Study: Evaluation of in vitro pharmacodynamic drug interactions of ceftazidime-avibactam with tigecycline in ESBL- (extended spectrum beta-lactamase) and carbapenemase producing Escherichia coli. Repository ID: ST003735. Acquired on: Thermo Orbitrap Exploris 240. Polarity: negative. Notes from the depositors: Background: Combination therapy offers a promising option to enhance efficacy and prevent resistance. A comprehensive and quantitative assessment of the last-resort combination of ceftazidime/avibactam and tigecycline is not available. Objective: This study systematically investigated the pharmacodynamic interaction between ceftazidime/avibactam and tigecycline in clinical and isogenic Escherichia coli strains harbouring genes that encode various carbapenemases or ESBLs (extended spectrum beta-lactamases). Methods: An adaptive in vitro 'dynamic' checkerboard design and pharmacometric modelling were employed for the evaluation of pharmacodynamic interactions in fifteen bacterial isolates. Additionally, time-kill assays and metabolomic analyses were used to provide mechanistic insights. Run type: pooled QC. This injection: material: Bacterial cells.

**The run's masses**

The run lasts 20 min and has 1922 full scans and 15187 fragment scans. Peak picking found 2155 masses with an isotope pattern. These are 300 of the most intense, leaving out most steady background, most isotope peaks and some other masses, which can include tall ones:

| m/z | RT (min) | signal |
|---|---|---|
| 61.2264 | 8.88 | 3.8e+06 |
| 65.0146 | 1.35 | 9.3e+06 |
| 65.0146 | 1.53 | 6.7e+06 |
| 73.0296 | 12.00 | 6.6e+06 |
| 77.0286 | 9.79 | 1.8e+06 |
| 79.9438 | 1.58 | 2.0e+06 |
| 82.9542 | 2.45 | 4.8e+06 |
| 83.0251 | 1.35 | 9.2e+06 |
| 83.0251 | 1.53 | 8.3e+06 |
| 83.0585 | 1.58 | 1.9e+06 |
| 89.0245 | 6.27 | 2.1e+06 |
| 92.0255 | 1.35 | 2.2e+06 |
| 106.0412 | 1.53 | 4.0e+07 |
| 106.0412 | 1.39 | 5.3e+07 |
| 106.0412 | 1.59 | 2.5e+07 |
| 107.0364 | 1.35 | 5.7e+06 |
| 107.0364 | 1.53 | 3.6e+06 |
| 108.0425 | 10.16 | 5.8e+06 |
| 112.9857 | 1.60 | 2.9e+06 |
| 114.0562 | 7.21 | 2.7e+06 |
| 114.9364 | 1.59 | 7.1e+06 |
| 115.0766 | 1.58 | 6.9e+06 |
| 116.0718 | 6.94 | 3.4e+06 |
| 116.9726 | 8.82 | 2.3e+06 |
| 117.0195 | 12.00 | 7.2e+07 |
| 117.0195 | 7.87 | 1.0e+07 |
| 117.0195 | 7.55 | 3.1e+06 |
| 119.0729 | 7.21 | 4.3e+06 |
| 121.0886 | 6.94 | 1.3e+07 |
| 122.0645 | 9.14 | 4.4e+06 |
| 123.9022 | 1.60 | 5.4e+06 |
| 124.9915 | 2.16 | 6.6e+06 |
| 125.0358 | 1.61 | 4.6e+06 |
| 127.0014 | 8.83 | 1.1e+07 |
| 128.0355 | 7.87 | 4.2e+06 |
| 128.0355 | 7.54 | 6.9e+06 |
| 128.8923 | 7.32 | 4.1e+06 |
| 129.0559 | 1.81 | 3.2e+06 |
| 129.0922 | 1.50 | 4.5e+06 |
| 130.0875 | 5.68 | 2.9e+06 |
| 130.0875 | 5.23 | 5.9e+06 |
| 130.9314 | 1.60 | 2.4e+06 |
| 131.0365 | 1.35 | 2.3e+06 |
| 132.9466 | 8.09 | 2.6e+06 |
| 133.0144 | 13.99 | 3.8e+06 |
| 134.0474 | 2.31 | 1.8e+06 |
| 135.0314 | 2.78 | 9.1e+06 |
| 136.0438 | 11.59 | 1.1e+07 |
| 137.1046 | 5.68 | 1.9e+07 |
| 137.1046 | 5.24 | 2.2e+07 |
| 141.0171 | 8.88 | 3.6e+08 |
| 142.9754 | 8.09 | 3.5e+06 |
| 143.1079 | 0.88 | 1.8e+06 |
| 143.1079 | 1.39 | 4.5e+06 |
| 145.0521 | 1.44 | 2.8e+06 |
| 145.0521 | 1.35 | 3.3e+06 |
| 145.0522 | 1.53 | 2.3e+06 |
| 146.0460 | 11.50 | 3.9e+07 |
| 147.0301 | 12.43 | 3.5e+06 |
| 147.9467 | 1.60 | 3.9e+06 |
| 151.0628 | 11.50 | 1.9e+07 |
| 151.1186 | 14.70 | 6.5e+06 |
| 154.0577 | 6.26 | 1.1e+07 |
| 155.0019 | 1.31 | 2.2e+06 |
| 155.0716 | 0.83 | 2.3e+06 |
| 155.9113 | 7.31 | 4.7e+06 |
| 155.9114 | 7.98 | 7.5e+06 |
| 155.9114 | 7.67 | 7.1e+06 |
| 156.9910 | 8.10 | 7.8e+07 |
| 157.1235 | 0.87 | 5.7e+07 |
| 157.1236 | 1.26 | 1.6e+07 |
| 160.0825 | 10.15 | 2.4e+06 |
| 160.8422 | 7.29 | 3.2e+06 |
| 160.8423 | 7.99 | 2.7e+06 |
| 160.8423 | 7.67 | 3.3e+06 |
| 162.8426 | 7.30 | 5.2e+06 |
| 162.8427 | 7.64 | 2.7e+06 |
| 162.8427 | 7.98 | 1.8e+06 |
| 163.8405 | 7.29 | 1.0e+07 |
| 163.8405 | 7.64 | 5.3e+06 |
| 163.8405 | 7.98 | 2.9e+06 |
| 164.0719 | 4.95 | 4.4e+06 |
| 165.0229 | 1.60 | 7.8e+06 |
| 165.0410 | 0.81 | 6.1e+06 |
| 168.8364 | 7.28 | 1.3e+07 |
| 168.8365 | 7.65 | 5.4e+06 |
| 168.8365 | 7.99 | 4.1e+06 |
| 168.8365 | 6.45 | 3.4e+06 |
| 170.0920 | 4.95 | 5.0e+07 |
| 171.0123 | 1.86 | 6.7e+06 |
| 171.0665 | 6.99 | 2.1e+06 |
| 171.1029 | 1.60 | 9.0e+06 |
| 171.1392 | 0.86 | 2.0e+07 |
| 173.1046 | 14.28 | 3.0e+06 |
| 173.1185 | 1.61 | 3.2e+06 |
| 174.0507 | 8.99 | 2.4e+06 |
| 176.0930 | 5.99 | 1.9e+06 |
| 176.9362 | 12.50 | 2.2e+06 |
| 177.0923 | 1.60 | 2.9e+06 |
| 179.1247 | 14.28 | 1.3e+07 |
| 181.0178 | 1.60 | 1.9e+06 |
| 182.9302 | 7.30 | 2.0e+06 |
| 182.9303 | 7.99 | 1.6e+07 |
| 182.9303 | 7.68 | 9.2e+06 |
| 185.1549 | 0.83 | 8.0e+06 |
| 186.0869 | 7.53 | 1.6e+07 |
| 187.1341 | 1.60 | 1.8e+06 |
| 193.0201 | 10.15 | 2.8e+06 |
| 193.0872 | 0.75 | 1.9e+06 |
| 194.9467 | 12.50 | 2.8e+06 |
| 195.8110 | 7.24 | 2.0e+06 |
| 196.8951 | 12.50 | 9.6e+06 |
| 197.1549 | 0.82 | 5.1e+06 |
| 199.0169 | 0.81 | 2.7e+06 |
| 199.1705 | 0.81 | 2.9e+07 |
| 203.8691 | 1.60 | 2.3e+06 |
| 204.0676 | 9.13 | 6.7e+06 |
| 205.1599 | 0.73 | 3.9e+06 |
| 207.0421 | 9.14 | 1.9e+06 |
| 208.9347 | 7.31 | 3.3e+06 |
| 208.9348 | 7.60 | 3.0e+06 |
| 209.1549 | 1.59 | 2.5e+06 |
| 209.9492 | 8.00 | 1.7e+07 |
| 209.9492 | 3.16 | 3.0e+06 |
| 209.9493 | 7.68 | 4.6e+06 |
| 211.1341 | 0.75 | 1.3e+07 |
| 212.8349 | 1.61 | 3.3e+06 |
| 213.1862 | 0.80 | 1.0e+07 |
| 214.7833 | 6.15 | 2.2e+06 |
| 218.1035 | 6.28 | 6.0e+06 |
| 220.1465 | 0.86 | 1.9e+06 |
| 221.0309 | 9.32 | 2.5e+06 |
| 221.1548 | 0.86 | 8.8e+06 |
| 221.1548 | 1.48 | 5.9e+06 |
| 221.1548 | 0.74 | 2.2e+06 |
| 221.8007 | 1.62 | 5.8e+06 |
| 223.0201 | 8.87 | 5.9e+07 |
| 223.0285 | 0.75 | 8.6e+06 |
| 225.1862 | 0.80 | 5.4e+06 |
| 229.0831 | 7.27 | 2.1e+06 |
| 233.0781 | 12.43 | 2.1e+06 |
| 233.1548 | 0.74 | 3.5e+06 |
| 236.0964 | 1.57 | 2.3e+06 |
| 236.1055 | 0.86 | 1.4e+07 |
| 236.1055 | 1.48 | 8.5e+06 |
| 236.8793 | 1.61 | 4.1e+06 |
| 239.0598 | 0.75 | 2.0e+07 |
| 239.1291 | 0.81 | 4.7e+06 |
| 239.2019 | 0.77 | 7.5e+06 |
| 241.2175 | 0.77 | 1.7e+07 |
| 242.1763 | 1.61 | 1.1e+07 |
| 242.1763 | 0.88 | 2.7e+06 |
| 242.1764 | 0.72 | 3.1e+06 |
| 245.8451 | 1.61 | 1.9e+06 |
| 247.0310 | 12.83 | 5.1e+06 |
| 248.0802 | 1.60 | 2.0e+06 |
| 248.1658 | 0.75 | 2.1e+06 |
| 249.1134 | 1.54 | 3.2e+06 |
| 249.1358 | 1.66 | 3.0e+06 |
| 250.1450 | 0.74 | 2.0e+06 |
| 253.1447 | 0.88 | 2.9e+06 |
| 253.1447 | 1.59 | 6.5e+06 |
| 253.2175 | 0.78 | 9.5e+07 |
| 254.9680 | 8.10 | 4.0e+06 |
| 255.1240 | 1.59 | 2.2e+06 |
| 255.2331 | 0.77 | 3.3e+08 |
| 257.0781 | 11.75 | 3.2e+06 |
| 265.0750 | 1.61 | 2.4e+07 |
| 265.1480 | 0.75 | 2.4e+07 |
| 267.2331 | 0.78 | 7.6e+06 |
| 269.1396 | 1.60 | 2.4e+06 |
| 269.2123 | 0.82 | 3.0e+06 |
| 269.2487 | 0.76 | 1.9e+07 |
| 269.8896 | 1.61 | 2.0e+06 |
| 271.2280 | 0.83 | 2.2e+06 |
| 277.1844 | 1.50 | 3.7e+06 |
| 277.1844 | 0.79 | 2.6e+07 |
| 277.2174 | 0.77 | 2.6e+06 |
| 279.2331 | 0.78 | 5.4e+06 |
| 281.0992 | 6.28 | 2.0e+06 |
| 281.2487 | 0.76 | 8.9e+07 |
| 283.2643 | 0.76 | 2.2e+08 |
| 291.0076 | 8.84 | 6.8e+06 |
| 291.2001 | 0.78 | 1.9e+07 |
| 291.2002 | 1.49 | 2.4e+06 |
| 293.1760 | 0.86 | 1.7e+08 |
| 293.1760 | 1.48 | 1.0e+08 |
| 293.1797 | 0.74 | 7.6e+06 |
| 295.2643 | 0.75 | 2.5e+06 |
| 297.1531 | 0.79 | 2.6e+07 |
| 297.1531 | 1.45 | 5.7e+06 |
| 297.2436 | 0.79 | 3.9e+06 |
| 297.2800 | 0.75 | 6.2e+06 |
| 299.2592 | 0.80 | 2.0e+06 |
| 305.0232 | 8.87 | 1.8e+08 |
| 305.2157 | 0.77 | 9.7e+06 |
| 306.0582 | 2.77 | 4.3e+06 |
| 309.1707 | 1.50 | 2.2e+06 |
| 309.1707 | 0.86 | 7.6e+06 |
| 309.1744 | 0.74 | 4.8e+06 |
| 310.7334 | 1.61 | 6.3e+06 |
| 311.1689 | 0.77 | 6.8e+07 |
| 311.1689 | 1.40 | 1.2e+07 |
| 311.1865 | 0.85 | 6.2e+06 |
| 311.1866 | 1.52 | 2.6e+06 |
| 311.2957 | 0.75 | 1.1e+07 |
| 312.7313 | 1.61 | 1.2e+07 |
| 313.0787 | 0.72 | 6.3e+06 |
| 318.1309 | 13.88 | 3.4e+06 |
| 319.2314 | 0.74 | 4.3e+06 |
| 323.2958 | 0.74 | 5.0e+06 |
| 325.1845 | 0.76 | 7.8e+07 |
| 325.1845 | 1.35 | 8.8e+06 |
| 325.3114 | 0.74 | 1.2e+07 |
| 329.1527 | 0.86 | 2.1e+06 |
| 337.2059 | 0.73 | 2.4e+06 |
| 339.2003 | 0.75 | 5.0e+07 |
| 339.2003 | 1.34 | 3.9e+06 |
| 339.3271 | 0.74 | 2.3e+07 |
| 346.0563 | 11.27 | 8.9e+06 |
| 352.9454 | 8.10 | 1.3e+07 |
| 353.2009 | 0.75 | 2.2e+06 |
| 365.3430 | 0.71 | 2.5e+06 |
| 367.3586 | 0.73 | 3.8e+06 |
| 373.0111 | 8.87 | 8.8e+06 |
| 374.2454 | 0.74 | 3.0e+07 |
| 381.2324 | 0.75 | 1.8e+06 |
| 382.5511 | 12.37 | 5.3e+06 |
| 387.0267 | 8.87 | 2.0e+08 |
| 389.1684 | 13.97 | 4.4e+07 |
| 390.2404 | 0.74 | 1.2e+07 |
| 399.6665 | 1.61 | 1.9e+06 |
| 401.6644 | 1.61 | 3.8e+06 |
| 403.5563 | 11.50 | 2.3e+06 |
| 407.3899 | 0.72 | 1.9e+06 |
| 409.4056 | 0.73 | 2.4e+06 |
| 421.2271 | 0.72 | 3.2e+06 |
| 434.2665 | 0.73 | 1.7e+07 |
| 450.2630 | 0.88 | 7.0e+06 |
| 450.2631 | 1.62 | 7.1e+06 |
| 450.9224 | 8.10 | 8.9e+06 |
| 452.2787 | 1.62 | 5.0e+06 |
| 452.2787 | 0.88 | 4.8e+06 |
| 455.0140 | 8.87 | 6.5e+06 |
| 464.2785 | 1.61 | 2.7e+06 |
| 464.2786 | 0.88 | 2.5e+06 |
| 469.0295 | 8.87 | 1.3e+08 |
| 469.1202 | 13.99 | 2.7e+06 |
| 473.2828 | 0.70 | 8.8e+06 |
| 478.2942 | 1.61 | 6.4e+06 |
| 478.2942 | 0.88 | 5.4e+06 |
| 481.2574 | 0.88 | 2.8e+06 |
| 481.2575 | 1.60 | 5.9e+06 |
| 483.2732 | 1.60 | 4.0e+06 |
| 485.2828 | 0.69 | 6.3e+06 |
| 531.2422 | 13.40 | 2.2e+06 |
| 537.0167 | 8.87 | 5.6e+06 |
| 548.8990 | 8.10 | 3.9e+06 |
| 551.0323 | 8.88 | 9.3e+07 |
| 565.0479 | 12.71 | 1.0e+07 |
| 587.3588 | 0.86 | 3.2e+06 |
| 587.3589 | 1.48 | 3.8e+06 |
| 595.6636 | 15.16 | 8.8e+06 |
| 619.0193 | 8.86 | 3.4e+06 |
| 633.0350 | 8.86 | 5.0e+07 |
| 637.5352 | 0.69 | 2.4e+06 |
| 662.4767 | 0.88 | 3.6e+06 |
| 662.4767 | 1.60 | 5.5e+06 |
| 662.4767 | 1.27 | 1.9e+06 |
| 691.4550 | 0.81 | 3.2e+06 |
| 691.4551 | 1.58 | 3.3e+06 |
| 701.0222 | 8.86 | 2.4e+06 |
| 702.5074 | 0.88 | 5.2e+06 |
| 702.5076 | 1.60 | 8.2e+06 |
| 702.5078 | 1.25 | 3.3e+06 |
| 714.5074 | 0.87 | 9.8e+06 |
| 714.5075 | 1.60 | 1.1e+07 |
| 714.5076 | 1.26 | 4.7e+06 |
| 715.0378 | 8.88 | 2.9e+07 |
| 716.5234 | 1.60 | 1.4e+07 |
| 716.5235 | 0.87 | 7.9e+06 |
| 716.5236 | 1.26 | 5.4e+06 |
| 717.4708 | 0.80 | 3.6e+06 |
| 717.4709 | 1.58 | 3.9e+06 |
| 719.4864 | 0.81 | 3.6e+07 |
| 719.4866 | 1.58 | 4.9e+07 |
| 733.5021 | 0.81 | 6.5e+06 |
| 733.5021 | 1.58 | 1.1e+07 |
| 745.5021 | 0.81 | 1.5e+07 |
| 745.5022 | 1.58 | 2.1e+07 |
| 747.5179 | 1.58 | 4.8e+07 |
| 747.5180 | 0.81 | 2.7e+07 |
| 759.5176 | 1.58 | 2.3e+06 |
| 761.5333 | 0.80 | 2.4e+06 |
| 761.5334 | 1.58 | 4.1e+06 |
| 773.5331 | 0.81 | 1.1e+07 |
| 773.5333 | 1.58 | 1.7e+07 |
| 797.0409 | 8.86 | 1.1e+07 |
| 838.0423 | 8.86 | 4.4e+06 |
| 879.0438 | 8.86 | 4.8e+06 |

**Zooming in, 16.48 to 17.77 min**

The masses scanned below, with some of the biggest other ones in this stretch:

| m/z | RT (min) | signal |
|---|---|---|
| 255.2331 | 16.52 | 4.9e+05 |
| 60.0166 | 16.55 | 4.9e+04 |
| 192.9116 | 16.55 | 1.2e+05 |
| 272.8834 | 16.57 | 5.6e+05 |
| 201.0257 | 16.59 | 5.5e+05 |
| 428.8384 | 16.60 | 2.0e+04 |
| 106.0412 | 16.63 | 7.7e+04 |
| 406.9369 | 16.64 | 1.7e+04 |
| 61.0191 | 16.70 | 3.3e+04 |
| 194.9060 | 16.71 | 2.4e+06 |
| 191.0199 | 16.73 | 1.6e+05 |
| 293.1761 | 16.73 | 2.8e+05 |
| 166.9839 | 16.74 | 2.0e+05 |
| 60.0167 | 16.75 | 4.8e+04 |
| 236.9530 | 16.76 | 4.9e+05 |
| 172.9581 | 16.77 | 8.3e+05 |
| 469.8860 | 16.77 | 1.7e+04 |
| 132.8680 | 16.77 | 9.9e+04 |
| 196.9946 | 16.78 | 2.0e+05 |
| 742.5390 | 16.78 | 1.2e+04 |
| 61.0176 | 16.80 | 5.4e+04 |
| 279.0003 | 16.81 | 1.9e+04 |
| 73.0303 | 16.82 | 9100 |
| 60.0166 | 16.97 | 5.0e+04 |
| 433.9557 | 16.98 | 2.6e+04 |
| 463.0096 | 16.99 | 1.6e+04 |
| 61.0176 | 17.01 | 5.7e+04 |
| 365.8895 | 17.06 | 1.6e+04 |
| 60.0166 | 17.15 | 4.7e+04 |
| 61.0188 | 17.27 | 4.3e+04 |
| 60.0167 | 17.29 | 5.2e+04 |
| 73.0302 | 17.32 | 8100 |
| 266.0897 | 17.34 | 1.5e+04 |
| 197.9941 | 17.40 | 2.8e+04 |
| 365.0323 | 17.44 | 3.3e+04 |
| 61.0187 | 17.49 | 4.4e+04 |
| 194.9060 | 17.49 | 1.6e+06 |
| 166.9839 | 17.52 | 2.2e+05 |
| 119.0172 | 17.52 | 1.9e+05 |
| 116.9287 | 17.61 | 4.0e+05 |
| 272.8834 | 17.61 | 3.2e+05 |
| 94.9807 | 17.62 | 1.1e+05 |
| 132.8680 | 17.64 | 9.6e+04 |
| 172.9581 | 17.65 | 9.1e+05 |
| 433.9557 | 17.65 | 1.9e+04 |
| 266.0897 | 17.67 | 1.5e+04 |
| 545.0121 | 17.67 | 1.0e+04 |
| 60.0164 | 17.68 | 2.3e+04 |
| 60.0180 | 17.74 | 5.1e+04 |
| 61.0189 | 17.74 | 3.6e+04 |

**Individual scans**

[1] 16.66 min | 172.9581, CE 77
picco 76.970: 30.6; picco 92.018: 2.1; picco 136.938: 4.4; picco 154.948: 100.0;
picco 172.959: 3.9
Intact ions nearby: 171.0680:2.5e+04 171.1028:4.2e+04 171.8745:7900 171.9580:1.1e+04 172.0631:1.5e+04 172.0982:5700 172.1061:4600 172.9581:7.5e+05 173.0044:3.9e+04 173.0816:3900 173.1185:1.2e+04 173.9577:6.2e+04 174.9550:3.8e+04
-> Ion formula probably C2H5O5S2-. Another ion of the same compound would help confirm this. Confidence 0.66.

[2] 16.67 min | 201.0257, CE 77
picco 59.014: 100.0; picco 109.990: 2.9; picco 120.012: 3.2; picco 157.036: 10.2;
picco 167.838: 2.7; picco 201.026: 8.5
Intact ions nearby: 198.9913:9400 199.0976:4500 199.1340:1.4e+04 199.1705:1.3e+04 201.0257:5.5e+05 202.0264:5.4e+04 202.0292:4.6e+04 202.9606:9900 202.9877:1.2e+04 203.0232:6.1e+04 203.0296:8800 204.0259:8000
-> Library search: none. Formula candidates: C5H13O4S2-, score 0.13. Precursor loses CO2 to 157.036.

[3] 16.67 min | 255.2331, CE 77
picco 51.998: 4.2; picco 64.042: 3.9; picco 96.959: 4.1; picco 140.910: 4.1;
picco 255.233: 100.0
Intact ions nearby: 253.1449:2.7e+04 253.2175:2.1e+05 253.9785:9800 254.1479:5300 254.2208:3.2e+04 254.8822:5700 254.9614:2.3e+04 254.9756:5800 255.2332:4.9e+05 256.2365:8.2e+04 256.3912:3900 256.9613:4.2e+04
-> Ion formula C16H31O2-; adduct and structure open.

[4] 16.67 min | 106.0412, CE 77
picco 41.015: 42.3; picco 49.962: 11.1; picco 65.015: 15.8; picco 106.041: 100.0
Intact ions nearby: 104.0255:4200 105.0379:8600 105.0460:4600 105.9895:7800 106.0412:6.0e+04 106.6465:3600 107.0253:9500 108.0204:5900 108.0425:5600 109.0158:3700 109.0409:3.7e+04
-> Ion C5H4N3-, likely [M-H]- of C5H5N3; structure open. Confidence 0.88.

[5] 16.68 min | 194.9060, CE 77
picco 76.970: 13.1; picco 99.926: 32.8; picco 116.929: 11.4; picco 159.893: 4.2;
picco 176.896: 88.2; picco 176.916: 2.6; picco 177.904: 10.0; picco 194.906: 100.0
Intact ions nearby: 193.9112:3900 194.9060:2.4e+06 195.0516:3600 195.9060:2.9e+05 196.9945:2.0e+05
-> Likely inorganic or metal-containing ion. Confidence 0.80.

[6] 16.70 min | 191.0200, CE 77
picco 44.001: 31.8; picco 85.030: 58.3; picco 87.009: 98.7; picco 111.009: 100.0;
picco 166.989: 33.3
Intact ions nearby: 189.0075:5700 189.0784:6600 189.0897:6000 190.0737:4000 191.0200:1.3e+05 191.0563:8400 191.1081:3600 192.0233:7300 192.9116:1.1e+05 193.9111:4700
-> Fragment formulas: 111.009 C5H3O3-, 87.009 C3H3O3-, 85.030 C4H5O2-. Tentatively Citric acid, O=C(O)CC(O)(CC(=O)O)C(=O)O or a related isomer (C6H8O7, [M-H]-). Confidence 0.62.
Possible structures for C6H8O7 [M-H]- (probability): Citric acid, O=C(O)CC(O)(CC(=O)O)C(=O)O (48%); 2-(dioxiran-3-ylmethyl)-2-hydroxybutanedioic acid, O=C(O)CC(O)(CC1OO1)C(=O)O (9%); Glucaro-1,4-lactone, O=C1OC(C(O)C(=O)O)C(O)C1O (4%); not listed (39%)

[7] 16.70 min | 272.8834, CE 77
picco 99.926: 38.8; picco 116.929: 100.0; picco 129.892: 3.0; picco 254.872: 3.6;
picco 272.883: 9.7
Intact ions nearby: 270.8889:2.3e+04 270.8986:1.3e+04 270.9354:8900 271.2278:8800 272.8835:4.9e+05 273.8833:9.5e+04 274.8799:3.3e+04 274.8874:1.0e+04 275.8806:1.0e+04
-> Likely inorganic or metal-containing ion. This scan alone may not settle the call. Confidence 0.78.

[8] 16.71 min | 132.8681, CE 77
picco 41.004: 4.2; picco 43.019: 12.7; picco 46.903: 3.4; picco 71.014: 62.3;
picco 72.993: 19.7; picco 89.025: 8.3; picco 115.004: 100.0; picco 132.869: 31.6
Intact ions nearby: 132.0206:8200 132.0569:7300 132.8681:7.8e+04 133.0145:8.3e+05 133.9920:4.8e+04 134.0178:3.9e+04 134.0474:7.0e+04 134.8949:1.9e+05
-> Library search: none. No formula scored well. The spectrum may be mixed.

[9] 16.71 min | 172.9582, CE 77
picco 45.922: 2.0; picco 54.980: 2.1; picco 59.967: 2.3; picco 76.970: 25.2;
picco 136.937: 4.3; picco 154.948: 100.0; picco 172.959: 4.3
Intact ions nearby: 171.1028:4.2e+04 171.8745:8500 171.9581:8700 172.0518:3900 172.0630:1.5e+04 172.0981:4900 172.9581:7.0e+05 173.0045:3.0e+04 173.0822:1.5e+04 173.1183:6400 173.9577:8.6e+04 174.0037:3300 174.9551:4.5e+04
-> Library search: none. Formula candidates: C5H2ClN2OS-, score 0.68. The first would be C5H3ClN2OS as [M-H]-. Precursor loses H2O to 154.948.

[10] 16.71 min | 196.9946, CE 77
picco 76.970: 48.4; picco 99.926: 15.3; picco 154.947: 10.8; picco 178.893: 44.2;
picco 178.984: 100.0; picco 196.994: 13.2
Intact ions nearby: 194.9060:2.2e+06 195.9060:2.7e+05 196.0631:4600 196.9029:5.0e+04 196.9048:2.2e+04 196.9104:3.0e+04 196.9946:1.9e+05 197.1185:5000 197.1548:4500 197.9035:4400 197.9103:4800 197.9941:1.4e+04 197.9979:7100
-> Likely inorganic or metal-containing ion. Confidence 0.80.

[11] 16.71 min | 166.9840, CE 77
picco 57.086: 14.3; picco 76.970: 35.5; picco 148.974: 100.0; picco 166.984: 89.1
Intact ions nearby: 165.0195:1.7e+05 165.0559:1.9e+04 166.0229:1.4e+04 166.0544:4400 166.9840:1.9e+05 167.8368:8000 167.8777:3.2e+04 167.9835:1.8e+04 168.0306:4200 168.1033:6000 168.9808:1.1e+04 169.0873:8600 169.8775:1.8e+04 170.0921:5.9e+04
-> Ion formula probably C4H7O3S2-. This scan alone may not settle the call. Confidence 0.86.

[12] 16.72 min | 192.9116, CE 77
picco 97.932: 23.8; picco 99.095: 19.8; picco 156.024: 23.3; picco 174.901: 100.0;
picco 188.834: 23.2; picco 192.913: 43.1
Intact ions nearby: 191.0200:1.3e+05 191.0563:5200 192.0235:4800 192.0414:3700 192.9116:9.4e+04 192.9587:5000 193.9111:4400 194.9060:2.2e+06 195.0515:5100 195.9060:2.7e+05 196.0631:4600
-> Likely inorganic or metal-containing ion. Confidence 0.65.

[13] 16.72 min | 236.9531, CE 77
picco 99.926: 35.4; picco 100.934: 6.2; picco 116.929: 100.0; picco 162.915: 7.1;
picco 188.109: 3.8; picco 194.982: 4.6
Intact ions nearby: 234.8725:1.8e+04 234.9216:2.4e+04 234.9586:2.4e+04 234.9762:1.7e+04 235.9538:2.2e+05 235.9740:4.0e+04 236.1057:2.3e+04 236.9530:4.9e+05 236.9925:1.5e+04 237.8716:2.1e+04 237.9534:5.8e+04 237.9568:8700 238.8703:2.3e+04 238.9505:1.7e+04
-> Likely inorganic or metal-containing ion. This scan alone may not settle the call. Confidence 0.78.

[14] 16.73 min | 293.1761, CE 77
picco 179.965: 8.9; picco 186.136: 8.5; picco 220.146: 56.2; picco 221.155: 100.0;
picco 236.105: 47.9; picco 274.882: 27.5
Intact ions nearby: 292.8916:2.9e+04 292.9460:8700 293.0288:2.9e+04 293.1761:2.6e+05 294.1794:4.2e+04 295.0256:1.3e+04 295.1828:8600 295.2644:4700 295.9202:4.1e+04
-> Ion formula C17H25O4-; adduct and structure open. This scan alone may not settle the call. Confidence 0.98.

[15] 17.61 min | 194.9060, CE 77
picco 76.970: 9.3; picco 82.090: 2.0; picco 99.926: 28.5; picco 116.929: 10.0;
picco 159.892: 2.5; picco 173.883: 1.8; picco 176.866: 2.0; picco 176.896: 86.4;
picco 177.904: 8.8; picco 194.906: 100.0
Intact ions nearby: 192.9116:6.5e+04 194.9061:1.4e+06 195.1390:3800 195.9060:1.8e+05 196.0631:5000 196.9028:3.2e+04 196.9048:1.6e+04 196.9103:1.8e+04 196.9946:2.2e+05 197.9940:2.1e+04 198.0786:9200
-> Likely inorganic or metal-containing ion. Confidence 0.80.

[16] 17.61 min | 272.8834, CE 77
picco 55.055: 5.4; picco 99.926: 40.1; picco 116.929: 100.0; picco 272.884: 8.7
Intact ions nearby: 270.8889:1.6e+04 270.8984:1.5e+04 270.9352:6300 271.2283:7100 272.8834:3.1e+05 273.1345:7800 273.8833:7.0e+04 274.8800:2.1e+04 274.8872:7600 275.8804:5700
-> Likely inorganic or metal-containing ion. This scan alone may not settle the call. Confidence 0.78.

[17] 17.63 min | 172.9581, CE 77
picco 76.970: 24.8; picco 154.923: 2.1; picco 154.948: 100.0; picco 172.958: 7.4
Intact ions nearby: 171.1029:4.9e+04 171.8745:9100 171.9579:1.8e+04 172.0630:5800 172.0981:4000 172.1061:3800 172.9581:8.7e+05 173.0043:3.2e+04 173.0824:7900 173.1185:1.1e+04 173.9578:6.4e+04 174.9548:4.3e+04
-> Ion formula probably C2H5O5S2-. Another ion of the same compound would help confirm this. Confidence 0.85.

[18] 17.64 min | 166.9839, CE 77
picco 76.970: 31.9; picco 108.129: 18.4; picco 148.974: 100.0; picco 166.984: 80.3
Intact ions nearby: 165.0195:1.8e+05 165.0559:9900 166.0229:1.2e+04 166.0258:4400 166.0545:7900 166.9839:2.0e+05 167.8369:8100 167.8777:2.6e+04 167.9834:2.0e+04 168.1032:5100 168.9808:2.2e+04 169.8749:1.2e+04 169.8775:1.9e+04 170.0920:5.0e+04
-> Ion formula C4H7O3S2-; adduct and structure open. This scan alone may not settle the call. Confidence 0.93.
Possible structures for C4H8O3S2 [M-H]- (probability): CSS(=O)(=O)C=CCO (in silico) (6%); 2,3-bis(sulfanyl)oxolane-2,4-diol, OC1COC(O)(S)C1S (5%); not listed (89%)

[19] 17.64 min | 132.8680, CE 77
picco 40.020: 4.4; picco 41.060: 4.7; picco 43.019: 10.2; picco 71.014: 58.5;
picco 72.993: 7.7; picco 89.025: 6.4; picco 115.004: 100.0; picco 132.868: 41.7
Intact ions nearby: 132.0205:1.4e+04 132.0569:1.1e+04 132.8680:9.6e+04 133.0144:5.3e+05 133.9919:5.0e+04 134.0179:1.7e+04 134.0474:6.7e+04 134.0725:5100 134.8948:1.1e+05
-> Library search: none. No formula scored well. The spectrum may be mixed.

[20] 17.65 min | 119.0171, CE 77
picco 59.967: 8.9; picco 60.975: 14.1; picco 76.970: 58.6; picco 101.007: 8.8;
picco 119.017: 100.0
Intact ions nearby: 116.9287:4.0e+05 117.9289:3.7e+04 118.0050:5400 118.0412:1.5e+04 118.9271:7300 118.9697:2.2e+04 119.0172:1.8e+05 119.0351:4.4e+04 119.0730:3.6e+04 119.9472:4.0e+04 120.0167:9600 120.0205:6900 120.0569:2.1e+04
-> Ion formula probably C4H7O2S-. Confidence 0.51.

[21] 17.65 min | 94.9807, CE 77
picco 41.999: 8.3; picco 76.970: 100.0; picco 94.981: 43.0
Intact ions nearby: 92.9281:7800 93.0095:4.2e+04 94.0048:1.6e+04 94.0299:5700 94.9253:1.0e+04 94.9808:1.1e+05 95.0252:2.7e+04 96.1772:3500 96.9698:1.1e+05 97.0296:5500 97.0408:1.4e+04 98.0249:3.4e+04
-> Ion formula CH3O3S-; adduct and structure open. This scan alone may not settle the call. Confidence 0.90.
Possible structures for CH4O3S [M-H]- (probability): Methanesulfonic acid, CS(=O)(=O)O (21%); C=S(=O)(O)O (3%); not listed (76%)

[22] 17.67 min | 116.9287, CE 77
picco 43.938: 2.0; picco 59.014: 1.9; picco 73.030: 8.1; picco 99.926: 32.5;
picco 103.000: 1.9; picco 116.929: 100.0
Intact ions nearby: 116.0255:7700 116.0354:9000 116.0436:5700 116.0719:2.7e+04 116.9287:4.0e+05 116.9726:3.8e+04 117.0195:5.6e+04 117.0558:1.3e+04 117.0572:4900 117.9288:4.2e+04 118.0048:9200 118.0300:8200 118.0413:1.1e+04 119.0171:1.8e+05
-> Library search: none. No formula scored well.

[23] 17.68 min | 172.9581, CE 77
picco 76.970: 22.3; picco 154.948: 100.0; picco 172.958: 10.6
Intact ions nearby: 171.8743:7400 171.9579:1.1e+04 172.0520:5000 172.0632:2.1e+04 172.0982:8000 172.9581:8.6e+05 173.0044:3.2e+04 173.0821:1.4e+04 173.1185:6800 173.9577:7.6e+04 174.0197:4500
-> Likely inorganic or metal-containing ion. Confidence 0.65.

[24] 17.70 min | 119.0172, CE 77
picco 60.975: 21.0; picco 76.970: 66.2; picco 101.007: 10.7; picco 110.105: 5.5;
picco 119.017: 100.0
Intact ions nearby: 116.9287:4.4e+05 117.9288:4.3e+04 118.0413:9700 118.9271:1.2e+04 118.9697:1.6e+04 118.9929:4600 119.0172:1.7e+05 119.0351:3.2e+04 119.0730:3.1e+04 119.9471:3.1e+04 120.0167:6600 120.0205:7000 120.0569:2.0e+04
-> Ion formula probably C4H7O2S-. Confidence 0.51.

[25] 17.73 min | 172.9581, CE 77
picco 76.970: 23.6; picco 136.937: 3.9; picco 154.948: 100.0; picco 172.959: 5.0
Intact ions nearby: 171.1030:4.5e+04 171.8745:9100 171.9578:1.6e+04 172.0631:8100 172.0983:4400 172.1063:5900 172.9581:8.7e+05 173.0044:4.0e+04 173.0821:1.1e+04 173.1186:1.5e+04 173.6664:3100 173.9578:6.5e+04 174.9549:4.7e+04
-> Ion formula probably C2H5O5S2-. Another ion of the same compound would help confirm this. Confidence 0.68.

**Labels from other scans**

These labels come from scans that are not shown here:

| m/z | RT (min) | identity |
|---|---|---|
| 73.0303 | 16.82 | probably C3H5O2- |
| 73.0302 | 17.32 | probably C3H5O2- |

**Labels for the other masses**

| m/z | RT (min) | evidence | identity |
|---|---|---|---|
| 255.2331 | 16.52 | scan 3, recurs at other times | probably C16H31O2- (perhaps background, or a peak's tail) |
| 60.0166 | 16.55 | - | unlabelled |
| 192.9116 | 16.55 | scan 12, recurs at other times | probably an inorganic or metal-containing ion (perhaps background, or a peak's tail) |
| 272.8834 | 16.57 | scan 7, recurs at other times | probably an inorganic or metal-containing ion (perhaps background, or a peak's tail) |
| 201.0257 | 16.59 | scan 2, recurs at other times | unlabelled (perhaps background, or a peak's tail) |
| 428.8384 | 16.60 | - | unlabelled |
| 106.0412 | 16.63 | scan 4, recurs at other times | probably C5H5N3 [M-H]- (perhaps background, or a peak's tail) |
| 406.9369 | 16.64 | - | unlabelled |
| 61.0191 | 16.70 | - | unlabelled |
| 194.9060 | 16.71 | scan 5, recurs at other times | probably an inorganic or metal-containing ion (perhaps background, or a peak's tail) |
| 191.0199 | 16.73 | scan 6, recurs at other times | tentatively Citric acid or an isomer, C6H8O7 [M-H]- (perhaps background, or a peak's tail) |
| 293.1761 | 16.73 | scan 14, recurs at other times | probably C17H25O4- (perhaps background, or a peak's tail) |
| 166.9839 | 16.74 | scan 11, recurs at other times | tentatively C4H7O3S2- (perhaps background, or a peak's tail) |
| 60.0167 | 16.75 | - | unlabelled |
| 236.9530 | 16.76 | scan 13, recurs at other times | probably an inorganic or metal-containing ion (perhaps background, or a peak's tail) |
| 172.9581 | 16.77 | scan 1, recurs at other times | tentatively C2H5O5S2- (perhaps background, or a peak's tail) |
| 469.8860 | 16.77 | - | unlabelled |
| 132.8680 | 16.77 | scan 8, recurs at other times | unlabelled (perhaps background, or a peak's tail) |
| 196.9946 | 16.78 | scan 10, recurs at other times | probably an inorganic or metal-containing ion (perhaps background, or a peak's tail) |
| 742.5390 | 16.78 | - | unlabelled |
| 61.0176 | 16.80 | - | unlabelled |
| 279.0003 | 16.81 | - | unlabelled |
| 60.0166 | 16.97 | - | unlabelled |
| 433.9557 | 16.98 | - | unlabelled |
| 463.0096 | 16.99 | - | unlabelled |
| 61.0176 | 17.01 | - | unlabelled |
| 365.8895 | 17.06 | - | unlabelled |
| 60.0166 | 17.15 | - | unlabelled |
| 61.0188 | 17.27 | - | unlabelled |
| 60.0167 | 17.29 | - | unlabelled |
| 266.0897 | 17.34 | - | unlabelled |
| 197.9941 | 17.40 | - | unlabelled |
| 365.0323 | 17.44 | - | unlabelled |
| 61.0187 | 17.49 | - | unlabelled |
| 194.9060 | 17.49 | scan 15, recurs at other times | probably an inorganic or metal-containing ion (perhaps background, or a peak's tail) |
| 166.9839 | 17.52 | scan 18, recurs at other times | probably C4H7O3S2- (perhaps background, or a peak's tail) |
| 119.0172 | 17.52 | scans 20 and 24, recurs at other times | tentatively C4H7O2S- (perhaps background, or a peak's tail) |
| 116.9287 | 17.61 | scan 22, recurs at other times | unlabelled (perhaps background, or a peak's tail) |
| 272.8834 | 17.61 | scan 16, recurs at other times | probably an inorganic or metal-containing ion (perhaps background, or a peak's tail) |
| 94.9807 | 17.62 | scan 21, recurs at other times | probably CH3O3S- (perhaps background, or a peak's tail) |
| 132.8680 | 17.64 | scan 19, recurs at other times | unlabelled (perhaps background, or a peak's tail) |
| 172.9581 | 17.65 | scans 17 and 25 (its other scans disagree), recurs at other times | tentatively C2H5O5S2- (perhaps background, or a peak's tail) |
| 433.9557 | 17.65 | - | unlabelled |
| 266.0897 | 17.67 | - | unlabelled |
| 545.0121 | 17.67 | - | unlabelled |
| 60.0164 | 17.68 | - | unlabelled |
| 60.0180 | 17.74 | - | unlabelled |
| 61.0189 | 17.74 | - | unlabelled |